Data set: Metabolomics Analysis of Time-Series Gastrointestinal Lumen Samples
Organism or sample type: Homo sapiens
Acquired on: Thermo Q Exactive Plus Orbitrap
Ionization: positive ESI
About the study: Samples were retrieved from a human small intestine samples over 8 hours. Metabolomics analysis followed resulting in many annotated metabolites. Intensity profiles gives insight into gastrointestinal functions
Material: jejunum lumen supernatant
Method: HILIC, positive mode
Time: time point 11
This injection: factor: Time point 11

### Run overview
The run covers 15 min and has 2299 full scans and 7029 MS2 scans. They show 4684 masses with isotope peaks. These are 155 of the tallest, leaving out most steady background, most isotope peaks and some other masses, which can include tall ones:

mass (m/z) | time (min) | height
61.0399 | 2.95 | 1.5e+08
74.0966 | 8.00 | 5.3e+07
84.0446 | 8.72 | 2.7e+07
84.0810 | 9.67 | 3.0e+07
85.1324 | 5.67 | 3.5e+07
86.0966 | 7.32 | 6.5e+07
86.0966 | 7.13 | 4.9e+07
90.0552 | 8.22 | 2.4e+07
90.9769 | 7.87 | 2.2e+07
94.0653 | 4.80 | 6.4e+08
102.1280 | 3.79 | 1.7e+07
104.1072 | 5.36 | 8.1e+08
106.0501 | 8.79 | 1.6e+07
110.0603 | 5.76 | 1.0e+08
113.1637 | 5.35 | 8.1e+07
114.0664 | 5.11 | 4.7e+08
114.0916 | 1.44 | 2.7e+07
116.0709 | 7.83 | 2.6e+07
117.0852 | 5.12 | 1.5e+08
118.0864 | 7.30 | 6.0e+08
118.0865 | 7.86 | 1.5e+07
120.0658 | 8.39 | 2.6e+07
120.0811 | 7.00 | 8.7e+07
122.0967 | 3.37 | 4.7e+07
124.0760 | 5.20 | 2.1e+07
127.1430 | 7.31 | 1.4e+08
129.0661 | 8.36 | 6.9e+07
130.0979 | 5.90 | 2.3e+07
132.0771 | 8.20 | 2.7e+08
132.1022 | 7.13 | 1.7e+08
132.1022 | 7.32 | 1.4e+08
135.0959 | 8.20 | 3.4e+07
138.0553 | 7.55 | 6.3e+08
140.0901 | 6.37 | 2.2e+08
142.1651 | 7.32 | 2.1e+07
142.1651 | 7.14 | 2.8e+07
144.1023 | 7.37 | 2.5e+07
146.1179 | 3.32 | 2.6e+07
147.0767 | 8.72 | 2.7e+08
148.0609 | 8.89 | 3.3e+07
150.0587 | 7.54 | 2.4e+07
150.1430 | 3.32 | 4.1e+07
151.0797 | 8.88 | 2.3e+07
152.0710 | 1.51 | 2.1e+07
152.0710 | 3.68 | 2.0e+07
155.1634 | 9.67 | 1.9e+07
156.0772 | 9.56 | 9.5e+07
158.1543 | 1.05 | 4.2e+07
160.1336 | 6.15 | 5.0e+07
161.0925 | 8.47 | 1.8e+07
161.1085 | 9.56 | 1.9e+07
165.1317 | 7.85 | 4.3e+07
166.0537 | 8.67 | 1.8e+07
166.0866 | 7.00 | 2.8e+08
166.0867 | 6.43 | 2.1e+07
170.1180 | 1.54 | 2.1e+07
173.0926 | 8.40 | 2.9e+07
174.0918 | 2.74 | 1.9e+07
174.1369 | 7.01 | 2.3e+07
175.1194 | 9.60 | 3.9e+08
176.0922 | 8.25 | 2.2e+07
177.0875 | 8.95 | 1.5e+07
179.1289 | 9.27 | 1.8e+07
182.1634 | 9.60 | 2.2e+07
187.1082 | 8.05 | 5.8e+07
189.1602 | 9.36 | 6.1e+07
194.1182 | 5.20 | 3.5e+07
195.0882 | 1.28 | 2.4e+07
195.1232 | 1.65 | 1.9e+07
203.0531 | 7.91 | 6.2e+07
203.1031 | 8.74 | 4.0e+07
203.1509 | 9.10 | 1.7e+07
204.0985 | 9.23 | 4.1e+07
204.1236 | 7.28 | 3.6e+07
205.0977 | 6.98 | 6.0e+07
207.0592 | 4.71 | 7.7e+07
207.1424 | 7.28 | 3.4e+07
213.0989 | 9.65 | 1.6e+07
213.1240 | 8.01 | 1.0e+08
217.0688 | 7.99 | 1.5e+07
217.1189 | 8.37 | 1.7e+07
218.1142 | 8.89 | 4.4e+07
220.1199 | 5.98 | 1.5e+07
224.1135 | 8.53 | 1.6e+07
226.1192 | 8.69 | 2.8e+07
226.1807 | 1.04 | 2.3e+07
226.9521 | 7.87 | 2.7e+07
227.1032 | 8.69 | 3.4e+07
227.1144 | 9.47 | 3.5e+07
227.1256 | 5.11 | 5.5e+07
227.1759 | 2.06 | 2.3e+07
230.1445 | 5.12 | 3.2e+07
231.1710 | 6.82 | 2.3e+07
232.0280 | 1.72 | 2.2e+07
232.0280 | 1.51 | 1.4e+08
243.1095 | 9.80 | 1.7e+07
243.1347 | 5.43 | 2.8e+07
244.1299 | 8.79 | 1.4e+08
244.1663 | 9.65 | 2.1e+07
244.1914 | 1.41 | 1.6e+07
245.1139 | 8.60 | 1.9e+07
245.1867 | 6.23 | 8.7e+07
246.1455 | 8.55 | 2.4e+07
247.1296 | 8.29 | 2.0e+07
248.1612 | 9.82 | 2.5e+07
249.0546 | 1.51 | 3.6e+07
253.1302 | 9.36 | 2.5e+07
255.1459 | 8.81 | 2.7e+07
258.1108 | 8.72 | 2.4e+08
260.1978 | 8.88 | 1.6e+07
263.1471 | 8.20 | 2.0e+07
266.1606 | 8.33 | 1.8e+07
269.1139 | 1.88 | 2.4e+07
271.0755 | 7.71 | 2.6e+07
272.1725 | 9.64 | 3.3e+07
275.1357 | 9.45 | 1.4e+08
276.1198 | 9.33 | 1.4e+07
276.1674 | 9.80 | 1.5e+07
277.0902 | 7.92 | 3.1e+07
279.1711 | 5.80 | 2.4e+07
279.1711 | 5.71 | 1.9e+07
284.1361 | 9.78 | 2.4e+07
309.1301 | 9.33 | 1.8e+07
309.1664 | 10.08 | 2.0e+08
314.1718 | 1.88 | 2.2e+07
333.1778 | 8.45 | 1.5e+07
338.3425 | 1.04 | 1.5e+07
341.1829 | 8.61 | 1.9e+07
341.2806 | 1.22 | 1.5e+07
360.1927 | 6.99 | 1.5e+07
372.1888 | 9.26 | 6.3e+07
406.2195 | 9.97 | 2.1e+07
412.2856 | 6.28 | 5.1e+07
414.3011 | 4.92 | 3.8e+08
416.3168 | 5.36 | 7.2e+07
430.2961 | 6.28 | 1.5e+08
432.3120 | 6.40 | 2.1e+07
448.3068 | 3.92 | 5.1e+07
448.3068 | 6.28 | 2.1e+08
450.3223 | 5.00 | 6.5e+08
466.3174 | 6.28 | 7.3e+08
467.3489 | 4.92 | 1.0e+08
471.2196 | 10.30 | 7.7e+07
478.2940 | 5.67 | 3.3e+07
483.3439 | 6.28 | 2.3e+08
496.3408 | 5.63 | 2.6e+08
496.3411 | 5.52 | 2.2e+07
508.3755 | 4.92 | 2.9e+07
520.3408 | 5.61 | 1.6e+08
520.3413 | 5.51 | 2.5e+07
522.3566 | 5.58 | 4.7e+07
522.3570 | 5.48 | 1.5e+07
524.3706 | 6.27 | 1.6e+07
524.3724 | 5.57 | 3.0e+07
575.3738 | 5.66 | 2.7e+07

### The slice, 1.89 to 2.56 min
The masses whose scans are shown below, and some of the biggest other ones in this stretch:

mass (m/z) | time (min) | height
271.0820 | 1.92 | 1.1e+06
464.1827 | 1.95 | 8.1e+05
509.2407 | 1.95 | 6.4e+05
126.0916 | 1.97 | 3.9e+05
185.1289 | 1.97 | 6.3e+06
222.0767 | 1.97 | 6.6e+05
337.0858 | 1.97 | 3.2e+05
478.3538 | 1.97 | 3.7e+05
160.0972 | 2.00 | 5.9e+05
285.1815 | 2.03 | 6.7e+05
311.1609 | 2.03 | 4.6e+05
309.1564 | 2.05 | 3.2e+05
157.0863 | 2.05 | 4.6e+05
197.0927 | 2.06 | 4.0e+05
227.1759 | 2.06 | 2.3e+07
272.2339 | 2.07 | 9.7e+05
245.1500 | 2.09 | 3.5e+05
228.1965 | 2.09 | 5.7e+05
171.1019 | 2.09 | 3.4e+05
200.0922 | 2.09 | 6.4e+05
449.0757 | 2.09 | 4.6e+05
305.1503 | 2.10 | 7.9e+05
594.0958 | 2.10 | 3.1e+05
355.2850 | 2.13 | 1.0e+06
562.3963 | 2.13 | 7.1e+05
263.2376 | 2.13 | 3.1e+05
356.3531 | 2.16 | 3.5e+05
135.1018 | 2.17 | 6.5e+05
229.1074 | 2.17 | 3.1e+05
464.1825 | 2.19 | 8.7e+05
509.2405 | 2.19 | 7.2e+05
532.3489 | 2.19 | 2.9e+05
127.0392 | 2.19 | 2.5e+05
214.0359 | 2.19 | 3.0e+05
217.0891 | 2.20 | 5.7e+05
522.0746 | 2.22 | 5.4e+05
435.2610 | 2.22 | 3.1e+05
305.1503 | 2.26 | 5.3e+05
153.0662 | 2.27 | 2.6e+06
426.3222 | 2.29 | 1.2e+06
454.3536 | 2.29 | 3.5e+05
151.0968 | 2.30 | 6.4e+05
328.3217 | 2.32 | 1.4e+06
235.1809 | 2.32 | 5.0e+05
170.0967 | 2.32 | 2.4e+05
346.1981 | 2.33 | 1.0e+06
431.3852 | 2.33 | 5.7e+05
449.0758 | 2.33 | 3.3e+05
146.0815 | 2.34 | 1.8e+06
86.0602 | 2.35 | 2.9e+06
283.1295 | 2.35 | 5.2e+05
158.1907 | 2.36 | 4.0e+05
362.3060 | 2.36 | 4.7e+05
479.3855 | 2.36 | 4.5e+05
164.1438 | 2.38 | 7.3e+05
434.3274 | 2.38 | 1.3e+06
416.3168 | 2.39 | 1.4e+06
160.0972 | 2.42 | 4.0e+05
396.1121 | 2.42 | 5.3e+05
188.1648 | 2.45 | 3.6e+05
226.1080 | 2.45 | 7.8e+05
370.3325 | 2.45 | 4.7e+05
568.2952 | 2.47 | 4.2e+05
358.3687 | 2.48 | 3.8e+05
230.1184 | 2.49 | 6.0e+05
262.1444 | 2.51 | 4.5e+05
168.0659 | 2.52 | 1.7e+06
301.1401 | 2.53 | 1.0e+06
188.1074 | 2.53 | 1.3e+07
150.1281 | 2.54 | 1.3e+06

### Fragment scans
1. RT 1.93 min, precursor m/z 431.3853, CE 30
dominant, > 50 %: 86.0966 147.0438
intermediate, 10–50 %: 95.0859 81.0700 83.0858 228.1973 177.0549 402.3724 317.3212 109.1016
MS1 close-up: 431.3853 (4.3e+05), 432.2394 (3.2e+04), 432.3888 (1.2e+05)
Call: Ion formula probably C24H51N2O4+. This scan alone may not settle the call.
Assigned peaks:
317.3212 = C23H41+
228.1973 = C13H26NO2+
109.1016 = C8H13+
95.0859 = C7H11+
86.0966 = C5H12N+
83.0858 = C6H11+
81.0700 = C6H9+

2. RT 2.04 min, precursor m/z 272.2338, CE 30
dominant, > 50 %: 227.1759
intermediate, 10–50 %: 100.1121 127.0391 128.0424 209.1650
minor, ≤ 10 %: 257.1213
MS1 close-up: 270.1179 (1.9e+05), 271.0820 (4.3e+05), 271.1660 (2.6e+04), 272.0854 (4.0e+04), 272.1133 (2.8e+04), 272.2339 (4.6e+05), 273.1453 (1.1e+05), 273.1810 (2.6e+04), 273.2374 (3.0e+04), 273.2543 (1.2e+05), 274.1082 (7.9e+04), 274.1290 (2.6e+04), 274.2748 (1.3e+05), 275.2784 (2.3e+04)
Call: Formula candidates: C14H30N3O2+ 0.64. Top candidate: [M+H]+ of C14H29N3O2. If C14H30N3O2+: fragment formulas: 227.1759 C12H23N2O2+, 209.1650 C12H21N2O+, 100.1121 C6H14N+. Losses from the precursor: C2H7N to 227.1759.

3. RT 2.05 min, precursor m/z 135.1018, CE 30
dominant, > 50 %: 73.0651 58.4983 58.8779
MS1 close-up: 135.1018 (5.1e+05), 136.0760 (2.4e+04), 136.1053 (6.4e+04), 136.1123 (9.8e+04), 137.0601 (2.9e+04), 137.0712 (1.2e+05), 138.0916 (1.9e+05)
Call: Composition C6H15O3+; not identified further. This scan alone may not settle the call. Much of the strong signal is not assigned to this ion.

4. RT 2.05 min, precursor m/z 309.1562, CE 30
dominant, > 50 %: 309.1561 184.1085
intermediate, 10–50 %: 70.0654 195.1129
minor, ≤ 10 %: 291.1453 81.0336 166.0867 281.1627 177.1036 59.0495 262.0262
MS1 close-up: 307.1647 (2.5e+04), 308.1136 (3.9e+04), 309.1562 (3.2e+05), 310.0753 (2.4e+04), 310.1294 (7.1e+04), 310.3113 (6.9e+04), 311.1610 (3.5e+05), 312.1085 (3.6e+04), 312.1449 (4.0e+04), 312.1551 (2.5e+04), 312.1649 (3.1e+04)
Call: Ion formula probably C14H21N4O4+.
Assigned peaks:
309.1561 = C14H21N4O4+ precursor
291.1453 = C14H19N4O3+ loss of H2O
195.1129 = C10H15N2O2+
184.1085 = C8H14N3O2+
166.0867 = C9H12NO2+
81.0336 = C5H5O+
70.0654 = C4H8N+
Chance of each structure for C14H20N4O4 [M+H]+:
O=C1NCC(=O)N2CCCC2C(=O)NCC(=O)N2CCCC12, p=0.34
O=C1CNC(=O)C2CCCN2C(=O)C2CCCN2C(=O)CN1 (in silico), p=0.06
none of these, p=0.60

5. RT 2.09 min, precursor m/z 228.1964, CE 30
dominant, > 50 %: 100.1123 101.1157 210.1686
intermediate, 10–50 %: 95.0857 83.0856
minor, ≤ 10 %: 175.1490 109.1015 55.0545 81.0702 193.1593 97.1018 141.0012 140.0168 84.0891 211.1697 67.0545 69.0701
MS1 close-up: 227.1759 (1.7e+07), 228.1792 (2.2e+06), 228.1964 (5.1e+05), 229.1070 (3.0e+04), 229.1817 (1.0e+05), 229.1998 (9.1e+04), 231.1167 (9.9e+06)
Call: [M+H]+ of C13H25NO2; a weak lead is 13-aminotridec-8-enoic acid, NCCCCC=CCCCCCCC(=O)O or something close to it. The spectrum may be mixed.

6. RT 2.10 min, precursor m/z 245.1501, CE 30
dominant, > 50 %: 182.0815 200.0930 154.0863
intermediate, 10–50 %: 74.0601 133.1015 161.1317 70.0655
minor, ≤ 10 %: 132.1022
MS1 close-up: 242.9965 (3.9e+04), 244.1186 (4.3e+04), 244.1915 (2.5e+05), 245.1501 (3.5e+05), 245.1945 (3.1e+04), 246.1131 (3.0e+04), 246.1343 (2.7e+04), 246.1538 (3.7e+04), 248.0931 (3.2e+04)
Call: Composition C11H21N2O4+; not identified further. Class: Carboxylic acids and derivatives.
Assigned peaks:
200.0930 = C9H14NO4+ loss of C2H7N
182.0815 = C9H12NO3+
154.0863 = C8H12NO2+ loss of C3H9NO2
133.1015 = C10H13+
132.1022 = C6H14NO2+
74.0601 = C3H8NO+
70.0655 = C4H8N+

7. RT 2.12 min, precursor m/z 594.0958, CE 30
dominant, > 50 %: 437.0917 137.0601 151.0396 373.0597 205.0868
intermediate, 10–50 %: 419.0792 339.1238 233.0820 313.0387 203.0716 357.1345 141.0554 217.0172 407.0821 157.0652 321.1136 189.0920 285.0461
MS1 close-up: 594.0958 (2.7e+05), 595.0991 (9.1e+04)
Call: Low-mass fragments fit 141.0554 C7H9O3+, 137.0601 C8H9O2+.

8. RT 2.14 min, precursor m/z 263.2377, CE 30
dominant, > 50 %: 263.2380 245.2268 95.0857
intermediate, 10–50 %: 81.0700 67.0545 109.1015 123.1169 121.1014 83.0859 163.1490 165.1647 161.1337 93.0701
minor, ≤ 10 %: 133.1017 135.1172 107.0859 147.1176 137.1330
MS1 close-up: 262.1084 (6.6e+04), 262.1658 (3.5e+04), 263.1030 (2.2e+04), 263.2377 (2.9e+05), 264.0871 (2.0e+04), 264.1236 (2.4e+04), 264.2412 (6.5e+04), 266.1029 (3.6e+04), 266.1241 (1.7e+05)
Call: Composition C18H31O+; not identified further. Class: Fatty Acyls.
Assigned peaks:
263.2380 = C18H31O+ precursor
245.2268 = C18H29+ loss of H2O
165.1647 = C12H21+ loss of C6H10O
163.1490 = C12H19+
161.1337 = C12H17+
147.1176 = C11H15+
137.1330 = C10H17+
135.1172 = C10H15+
133.1017 = C10H13+
123.1169 = C9H15+
121.1014 = C9H13+
109.1015 = C8H13+
107.0859 = C8H11+
95.0857 = C7H11+
93.0701 = C7H9+
83.0859 = C6H11+
81.0700 = C6H9+
67.0545 = C5H7+

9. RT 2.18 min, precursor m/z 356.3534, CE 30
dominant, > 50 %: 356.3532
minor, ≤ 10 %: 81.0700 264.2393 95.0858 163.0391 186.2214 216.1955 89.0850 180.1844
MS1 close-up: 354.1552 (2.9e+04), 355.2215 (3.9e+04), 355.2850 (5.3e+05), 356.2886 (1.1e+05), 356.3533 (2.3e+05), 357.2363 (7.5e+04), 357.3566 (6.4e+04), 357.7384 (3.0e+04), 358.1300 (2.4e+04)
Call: Composition C22H46NO2+; not identified further.
Assigned peaks:
356.3532 = C22H46NO2+ precursor
216.1955 = C12H26NO2+
186.2214 = C12H28N+
95.0858 = C7H11+
81.0700 = C6H9+

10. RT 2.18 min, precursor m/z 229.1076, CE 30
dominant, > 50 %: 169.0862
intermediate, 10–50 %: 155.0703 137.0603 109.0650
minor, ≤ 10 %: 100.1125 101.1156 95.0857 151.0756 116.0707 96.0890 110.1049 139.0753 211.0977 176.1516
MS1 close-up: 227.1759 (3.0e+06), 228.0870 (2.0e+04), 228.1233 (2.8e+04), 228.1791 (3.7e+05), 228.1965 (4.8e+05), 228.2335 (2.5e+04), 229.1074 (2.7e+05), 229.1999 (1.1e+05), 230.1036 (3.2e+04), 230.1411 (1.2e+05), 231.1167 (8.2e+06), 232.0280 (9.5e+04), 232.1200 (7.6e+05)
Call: Likely formula C11H16O5 ([M+H]+, ion C11H17O5+).
Assigned peaks:
169.0862 = C9H13O3+ loss of C2H4O2
155.0703 = C8H11O3+ loss of C3H6O2
137.0603 = C8H9O2+ loss of C3H8O3
109.0650 = C7H9O+
95.0857 = C7H11+

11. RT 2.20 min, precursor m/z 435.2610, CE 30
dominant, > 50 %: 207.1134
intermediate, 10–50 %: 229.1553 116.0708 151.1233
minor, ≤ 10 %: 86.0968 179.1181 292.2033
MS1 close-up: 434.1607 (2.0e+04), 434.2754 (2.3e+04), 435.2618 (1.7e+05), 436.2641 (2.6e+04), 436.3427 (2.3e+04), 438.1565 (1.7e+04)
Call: Ion formula probably C22H35N4O5+. The call may need more than this one scan.
Assigned peaks:
229.1553 = C11H21N2O3+
207.1134 = C11H15N2O2+
151.1233 = C9H15N2+
116.0708 = C5H10NO2+
86.0968 = C5H12N+

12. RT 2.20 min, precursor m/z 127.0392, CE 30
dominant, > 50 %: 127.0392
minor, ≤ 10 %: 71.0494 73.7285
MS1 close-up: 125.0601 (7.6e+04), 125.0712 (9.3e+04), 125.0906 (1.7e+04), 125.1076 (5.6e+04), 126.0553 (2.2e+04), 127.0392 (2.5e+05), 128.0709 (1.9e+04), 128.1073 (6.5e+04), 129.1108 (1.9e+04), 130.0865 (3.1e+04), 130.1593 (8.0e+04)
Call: Composition C6H7O3+; not identified further. This scan alone may not settle the call.
Assigned peaks:
127.0392 = C6H7O3+ precursor
71.0494 = C4H7O+ loss of C2O2

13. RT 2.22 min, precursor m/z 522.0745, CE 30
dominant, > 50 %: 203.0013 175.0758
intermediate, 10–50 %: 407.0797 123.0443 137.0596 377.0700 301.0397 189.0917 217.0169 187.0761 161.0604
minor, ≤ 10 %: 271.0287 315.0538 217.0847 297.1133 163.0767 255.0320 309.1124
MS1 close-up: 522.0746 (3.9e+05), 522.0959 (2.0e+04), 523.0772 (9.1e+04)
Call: Likely formula C19H20O12S2 ([M+NH4]+, ion C19H24NO12S2+). Class: Furanoid lignans.
Assigned peaks:
377.0700 = C18H17O7S+
315.0538 = C13H15O7S+
297.1133 = C18H17O4+
271.0287 = C11H11O6S+
217.0169 = C8H9O5S+
203.0013 = C7H7O5S+
189.0917 = C12H13O2+
187.0761 = C12H11O2+
175.0758 = C11H11O2+
163.0767 = C10H11O2+
161.0604 = C10H9O2+
137.0596 = C8H9O2+
123.0443 = C7H7O2+
Chance of each structure for C19H20O12S2 [M+NH4]+:
COc1cc(C2OCC3C(c4ccc(OS(=O)(=O)O)c(O)c4)OCC23)ccc1OS(=O)(=O)O (in silico), p=0.09
COc1cc(C2OCC3C(c4ccc(O)c(OS(=O)(=O)O)c4)OCC23)ccc1OS(=O)(=O)O (in silico), p=0.06
none of these, p=0.85

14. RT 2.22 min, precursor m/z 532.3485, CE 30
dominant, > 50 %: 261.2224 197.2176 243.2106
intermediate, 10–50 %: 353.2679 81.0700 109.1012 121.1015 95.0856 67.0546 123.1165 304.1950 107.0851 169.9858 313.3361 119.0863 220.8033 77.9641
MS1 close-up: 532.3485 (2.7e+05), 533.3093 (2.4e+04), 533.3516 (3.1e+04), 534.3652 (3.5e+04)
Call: Low-mass fragments fit 121.1015 C9H13+, 109.1012 C8H13+, 95.0856 C7H11+, 81.0700 C6H9+, 67.0546 C5H7+.

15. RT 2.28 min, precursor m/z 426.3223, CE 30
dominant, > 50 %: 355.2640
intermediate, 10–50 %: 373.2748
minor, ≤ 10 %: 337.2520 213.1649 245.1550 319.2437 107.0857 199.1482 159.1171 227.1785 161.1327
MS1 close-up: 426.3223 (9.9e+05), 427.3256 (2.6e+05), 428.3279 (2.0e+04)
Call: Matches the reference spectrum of cholic acid. Formula C24H40O5, ion [M+NH4]+, structure CC(CCC(=O)O)C1CCC2C3C(O)CC4CC(O)CCC4(C)C3CC(O)C12C. Class: Steroids and steroid derivatives.
Assigned peaks:
373.2748 = C24H37O3+ loss of 2 H2O + NH3
355.2640 = C24H35O2+
213.1649 = C16H21+
199.1482 = C15H19+
161.1327 = C12H17+
159.1171 = C12H15+
107.0857 = C8H11+

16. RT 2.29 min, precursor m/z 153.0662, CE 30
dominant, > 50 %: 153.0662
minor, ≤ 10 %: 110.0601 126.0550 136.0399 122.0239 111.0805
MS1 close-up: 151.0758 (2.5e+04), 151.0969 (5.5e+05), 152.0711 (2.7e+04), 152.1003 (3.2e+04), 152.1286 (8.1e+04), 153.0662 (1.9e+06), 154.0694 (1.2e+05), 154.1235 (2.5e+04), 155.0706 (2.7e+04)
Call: C7H8N2O2, seen as [M+H]+; assigned to N1-Methyl-2-pyridone-5-carboxamide, Cn1cc(C(N)=O)ccc1=O. Class: Pyridines and derivatives.
Assigned peaks:
153.0662 = C7H9N2O2+ precursor
136.0399 = C7H6NO2+ loss of NH3
126.0550 = C6H8NO2+ loss of HCN
122.0239 = C6H4NO2+ loss of CH5N
110.0601 = C6H8NO+ loss of HNCO
Chance of each structure for C7H8N2O2 [M+H]+:
N1-Methyl-2-pyridone-5-carboxamide, Cn1cc(C(N)=O)ccc1=O, p=0.93
none of these, p=0.07

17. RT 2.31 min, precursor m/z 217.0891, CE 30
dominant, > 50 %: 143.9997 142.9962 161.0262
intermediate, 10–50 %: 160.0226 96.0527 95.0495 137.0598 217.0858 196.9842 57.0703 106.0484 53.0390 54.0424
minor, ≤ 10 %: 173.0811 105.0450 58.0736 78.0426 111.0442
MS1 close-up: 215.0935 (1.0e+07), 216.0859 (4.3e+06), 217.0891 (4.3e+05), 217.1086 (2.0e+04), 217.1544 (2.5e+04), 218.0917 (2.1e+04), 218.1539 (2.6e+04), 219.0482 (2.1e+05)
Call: Likely magnesium adduct ion: MgC4H16N3O4Na+.

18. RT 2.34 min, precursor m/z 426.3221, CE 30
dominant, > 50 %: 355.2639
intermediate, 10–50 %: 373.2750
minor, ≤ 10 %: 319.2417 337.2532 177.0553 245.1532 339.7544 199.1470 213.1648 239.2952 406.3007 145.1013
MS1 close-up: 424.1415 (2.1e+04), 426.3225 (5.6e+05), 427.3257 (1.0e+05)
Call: [M+NH4]+ of C24H40O5; best candidate, uncertain: cholic acid, CC(CCC(=O)O)C1CCC2C3C(O)CC4CC(O)CCC4(C)C3CC(O)C12C. Class: Steroids and steroid derivatives.
Assigned peaks:
373.2750 = C24H37O3+ loss of 2 H2O + NH3
355.2639 = C24H35O2+
Chance of each structure for C24H40O5 [M+NH4]+:
cholic acid, CC(CCC(=O)O)C1CCC2C3C(O)CC4CC(O)CCC4(C)C3CC(O)C12C, p=0.64
avicholic acid, CC(CCC(=O)O)C1C(O)CC2C3C(O)CC4CC(O)CCC4(C)C3CCC21C, p=0.04
none of these, p=0.32

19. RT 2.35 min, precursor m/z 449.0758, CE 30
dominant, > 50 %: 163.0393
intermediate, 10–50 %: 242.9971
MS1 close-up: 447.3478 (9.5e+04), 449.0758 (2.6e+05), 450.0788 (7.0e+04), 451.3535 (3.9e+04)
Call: Formula candidates: C17H21O12S+ 0.16.

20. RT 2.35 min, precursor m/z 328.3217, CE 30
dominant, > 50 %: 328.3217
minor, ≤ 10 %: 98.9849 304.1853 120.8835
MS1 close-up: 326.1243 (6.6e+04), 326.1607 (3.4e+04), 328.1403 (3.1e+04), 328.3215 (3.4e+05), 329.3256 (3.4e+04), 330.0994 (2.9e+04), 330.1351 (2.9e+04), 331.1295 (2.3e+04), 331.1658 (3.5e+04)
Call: Ion formula probably C20H42NO2+.

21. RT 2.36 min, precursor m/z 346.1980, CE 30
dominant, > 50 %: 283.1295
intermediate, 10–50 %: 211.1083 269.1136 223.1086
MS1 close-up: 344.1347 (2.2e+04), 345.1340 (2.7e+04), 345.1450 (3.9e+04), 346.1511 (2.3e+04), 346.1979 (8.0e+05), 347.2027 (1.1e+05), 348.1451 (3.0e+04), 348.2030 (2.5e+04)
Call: Formula candidates: C15H28N3O6+ 0.83. Top candidate: [M+H]+ of C15H27N3O6. If C15H28N3O6+: assigned product ions: 283.1295 C13H19N2O5+, 269.1136 C12H17N2O5+, 211.1083 C10H15N2O3+.

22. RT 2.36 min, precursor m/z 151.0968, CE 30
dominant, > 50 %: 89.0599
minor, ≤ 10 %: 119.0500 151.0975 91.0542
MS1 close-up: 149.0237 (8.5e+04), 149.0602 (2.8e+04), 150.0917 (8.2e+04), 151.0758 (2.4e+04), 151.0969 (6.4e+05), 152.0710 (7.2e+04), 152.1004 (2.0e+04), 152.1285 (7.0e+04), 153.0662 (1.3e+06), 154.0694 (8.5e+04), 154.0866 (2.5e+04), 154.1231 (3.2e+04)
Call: Likely formula C6H14O4 ([M+H]+, ion C6H15O4+).
Assigned peaks:
151.0975 = C6H15O4+ precursor
89.0599 = C4H9O2+ loss of C2H6O2
Chance of each structure for C6H14O4 [M+H]+:
Triethylene glycol, OCCOCCOCCO, p=0.41
none of these, p=0.59

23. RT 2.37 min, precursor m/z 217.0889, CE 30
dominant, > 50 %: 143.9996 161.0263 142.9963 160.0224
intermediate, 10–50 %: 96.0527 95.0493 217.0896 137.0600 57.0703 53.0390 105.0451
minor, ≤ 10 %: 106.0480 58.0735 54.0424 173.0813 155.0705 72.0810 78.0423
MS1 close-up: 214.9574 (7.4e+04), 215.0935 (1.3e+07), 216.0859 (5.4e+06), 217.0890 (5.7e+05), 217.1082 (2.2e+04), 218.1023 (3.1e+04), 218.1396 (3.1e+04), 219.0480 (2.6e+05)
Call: Likely magnesium adduct ion: MgC4H16N3O4Na+.

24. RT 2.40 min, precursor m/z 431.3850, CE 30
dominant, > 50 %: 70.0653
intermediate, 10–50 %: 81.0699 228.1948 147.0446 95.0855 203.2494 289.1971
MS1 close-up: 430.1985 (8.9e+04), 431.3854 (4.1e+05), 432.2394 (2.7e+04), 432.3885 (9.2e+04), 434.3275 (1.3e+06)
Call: Formula candidates: C24H51N2O4+ 0.64. If C24H51N2O4+: peaks explained: 95.0855 C7H11+, 81.0699 C6H9+, 70.0653 C4H8N+.

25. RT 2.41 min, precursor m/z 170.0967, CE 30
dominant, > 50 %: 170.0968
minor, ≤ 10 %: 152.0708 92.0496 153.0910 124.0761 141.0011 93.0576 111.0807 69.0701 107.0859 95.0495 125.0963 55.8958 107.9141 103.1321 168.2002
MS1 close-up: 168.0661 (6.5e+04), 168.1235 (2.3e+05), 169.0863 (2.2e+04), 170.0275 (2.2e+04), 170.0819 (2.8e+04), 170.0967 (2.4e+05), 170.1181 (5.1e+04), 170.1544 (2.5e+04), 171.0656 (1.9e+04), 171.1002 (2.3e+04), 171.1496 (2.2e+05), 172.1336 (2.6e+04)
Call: Composition C12H12N+; not identified further.

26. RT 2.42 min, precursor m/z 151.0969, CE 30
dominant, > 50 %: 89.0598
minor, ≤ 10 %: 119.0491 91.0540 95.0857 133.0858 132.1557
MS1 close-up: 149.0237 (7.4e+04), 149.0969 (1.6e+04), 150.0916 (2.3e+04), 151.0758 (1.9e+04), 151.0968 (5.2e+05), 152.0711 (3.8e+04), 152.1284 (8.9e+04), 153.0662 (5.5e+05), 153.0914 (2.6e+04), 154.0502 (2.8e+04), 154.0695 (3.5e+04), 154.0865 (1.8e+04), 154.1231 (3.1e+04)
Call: [M+H]+ of C6H14O4; a weak lead is Triethylene glycol, OCCOCCOCCO or something close to it. Class: Organooxygen compounds.
Assigned peaks:
89.0598 = C4H9O2+ loss of C2H6O2
Chance of each structure for C6H14O4 [M+H]+:
Triethylene glycol, OCCOCCOCCO, p=0.46
none of these, p=0.54

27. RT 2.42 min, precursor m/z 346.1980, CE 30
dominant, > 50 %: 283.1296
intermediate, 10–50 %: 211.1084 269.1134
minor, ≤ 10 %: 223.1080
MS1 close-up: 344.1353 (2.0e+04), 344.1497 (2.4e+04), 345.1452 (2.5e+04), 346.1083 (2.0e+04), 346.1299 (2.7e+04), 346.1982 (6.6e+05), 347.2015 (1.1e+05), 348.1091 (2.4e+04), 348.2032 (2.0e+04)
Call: Formula candidates: C15H28N3O6+ 0.84. Top candidate: [M+H]+ of C15H27N3O6. If C15H28N3O6+: assigned ions: 283.1296 C13H19N2O5+, 269.1134 C12H17N2O5+, 211.1084 C10H15N2O3+.

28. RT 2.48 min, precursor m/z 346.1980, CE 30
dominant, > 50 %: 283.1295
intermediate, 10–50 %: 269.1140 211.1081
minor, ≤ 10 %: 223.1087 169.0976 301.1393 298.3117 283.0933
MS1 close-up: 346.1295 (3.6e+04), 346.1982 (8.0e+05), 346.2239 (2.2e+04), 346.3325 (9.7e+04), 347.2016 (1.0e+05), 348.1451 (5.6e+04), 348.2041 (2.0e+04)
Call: Formula candidates: C15H28N3O6+ 0.42. Low-mass fragments fit 169.0976 C8H13N2O2+.

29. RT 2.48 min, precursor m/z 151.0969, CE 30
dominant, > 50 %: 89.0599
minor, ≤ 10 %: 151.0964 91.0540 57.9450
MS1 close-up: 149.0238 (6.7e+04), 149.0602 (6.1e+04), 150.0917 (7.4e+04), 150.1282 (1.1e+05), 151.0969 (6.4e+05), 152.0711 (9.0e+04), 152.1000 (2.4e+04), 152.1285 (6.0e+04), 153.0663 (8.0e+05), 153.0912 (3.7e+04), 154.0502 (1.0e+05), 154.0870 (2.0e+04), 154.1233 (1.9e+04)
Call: Likely formula C6H14O4 ([M+H]+, ion C6H15O4+).
Assigned peaks:
151.0964 = C6H15O4+ precursor
89.0599 = C4H9O2+ loss of C2H6O2
Chance of each structure for C6H14O4 [M+H]+:
Triethylene glycol, OCCOCCOCCO, p=0.41
none of these, p=0.59

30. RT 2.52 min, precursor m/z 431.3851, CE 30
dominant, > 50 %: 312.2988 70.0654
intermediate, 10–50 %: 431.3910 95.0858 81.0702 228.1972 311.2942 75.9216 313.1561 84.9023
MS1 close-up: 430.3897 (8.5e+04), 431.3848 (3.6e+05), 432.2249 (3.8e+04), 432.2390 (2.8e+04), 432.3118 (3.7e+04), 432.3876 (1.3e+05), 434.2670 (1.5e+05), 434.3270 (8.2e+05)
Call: Low-mass fragments fit 95.0858 C7H11+, 81.0702 C6H9+, 70.0654 C4H8N+. Possible markers: 70.0654 (proline immonium).

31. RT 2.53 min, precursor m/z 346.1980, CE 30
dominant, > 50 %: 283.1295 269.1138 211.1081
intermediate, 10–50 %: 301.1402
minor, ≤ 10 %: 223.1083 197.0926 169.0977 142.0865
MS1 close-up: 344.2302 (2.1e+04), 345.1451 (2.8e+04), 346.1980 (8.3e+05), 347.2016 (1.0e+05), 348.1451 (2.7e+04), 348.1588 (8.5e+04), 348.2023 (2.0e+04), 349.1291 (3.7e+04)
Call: Formula candidates: C15H28N3O6+ 0.89. Top candidate: [M+H]+ of C15H27N3O6. If C15H28N3O6+: peaks explained: 301.1402 C13H21N2O6+, 283.1295 C13H19N2O5+, 269.1138 C12H17N2O5+, 211.1081 C10H15N2O3+, 197.0926 C9H13N2O3+, 169.0977 C8H13N2O2+. Losses from the precursor: C2H7N to 301.1402.

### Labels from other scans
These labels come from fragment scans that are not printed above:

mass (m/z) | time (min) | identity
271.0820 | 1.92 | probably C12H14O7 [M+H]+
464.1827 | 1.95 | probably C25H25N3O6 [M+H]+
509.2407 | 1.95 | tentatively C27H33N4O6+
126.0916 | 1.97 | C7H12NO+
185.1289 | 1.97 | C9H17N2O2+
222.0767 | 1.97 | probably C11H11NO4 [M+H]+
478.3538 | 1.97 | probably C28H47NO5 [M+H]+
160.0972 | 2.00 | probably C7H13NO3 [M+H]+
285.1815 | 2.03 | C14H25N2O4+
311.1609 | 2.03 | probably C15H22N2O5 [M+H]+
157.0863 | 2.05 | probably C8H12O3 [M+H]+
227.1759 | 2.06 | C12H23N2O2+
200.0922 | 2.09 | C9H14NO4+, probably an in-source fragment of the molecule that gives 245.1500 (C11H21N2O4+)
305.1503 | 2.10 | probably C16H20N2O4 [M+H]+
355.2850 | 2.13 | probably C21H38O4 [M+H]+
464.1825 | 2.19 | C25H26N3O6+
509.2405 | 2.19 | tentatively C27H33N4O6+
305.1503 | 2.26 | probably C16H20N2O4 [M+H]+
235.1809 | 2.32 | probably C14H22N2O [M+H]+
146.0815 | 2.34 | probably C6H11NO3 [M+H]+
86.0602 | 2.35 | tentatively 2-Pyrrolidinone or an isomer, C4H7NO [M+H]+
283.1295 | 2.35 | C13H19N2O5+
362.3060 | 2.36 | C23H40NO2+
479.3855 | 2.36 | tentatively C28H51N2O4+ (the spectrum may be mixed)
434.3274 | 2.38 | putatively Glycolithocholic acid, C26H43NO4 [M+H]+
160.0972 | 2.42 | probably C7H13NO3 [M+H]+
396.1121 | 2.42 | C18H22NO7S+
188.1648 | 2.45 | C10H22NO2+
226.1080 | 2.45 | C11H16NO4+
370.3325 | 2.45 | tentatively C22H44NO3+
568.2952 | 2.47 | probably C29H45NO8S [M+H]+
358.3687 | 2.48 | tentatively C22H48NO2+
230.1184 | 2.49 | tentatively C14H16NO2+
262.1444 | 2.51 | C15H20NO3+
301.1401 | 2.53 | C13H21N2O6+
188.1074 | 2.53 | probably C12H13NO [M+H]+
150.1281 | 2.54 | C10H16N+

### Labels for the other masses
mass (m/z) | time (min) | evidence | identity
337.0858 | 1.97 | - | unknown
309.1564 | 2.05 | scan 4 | tentatively C14H21N4O4+
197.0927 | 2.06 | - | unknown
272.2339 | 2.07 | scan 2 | unknown
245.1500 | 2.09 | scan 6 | C11H21N2O4+
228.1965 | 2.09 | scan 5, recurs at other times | tentatively 13-aminotridec-8-enoic acid or an isomer, C13H25NO2 [M+H]+ (the spectrum may be mixed) (perhaps background, or a peak's tail)
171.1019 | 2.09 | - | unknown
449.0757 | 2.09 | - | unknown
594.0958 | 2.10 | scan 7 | unknown
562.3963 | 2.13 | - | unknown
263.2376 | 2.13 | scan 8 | C18H31O+
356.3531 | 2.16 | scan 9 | C22H46NO2+
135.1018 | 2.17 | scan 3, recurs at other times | probably C6H15O3+ (the spectrum may be mixed) (perhaps background, or a peak's tail)
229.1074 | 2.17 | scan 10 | probably C11H16O5 [M+H]+
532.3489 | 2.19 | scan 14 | unknown
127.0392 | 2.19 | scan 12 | probably C6H7O3+
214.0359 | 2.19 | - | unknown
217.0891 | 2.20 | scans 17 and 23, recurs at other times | probably a magnesium adduct ion (perhaps background, or a peak's tail)
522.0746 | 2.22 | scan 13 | probably C19H20O12S2 [M+NH4]+
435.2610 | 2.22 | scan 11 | tentatively C22H35N4O5+
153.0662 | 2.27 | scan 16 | N1-Methyl-2-pyridone-5-carboxamide, C7H8N2O2 [M+H]+
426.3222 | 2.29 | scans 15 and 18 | putatively cholic acid, C24H40O5 [M+NH4]+
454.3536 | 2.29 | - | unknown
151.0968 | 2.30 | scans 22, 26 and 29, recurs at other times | tentatively Triethylene glycol or an isomer, C6H14O4 [M+H]+, usually a lab contaminant (perhaps background, or a peak's tail)
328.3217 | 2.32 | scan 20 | tentatively C20H42NO2+
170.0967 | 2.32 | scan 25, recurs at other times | probably C12H12N+ (perhaps background, or a peak's tail)
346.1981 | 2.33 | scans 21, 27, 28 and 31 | unknown
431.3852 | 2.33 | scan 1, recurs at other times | tentatively C24H51N2O4+ (perhaps background, or a peak's tail)
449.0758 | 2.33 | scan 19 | unknown
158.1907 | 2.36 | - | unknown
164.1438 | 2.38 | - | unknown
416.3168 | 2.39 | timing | probably [M+H-H2O]+ of the molecule that gives 434.3274 (putatively Glycolithocholic acid)
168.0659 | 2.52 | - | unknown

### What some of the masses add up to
- At 2.38 min, 2 masses probably come from one molecule, putatively Glycolithocholic acid (C26H43NO4): 434.3274 [M+H]+ and 416.3168 [M+H-H2O]+.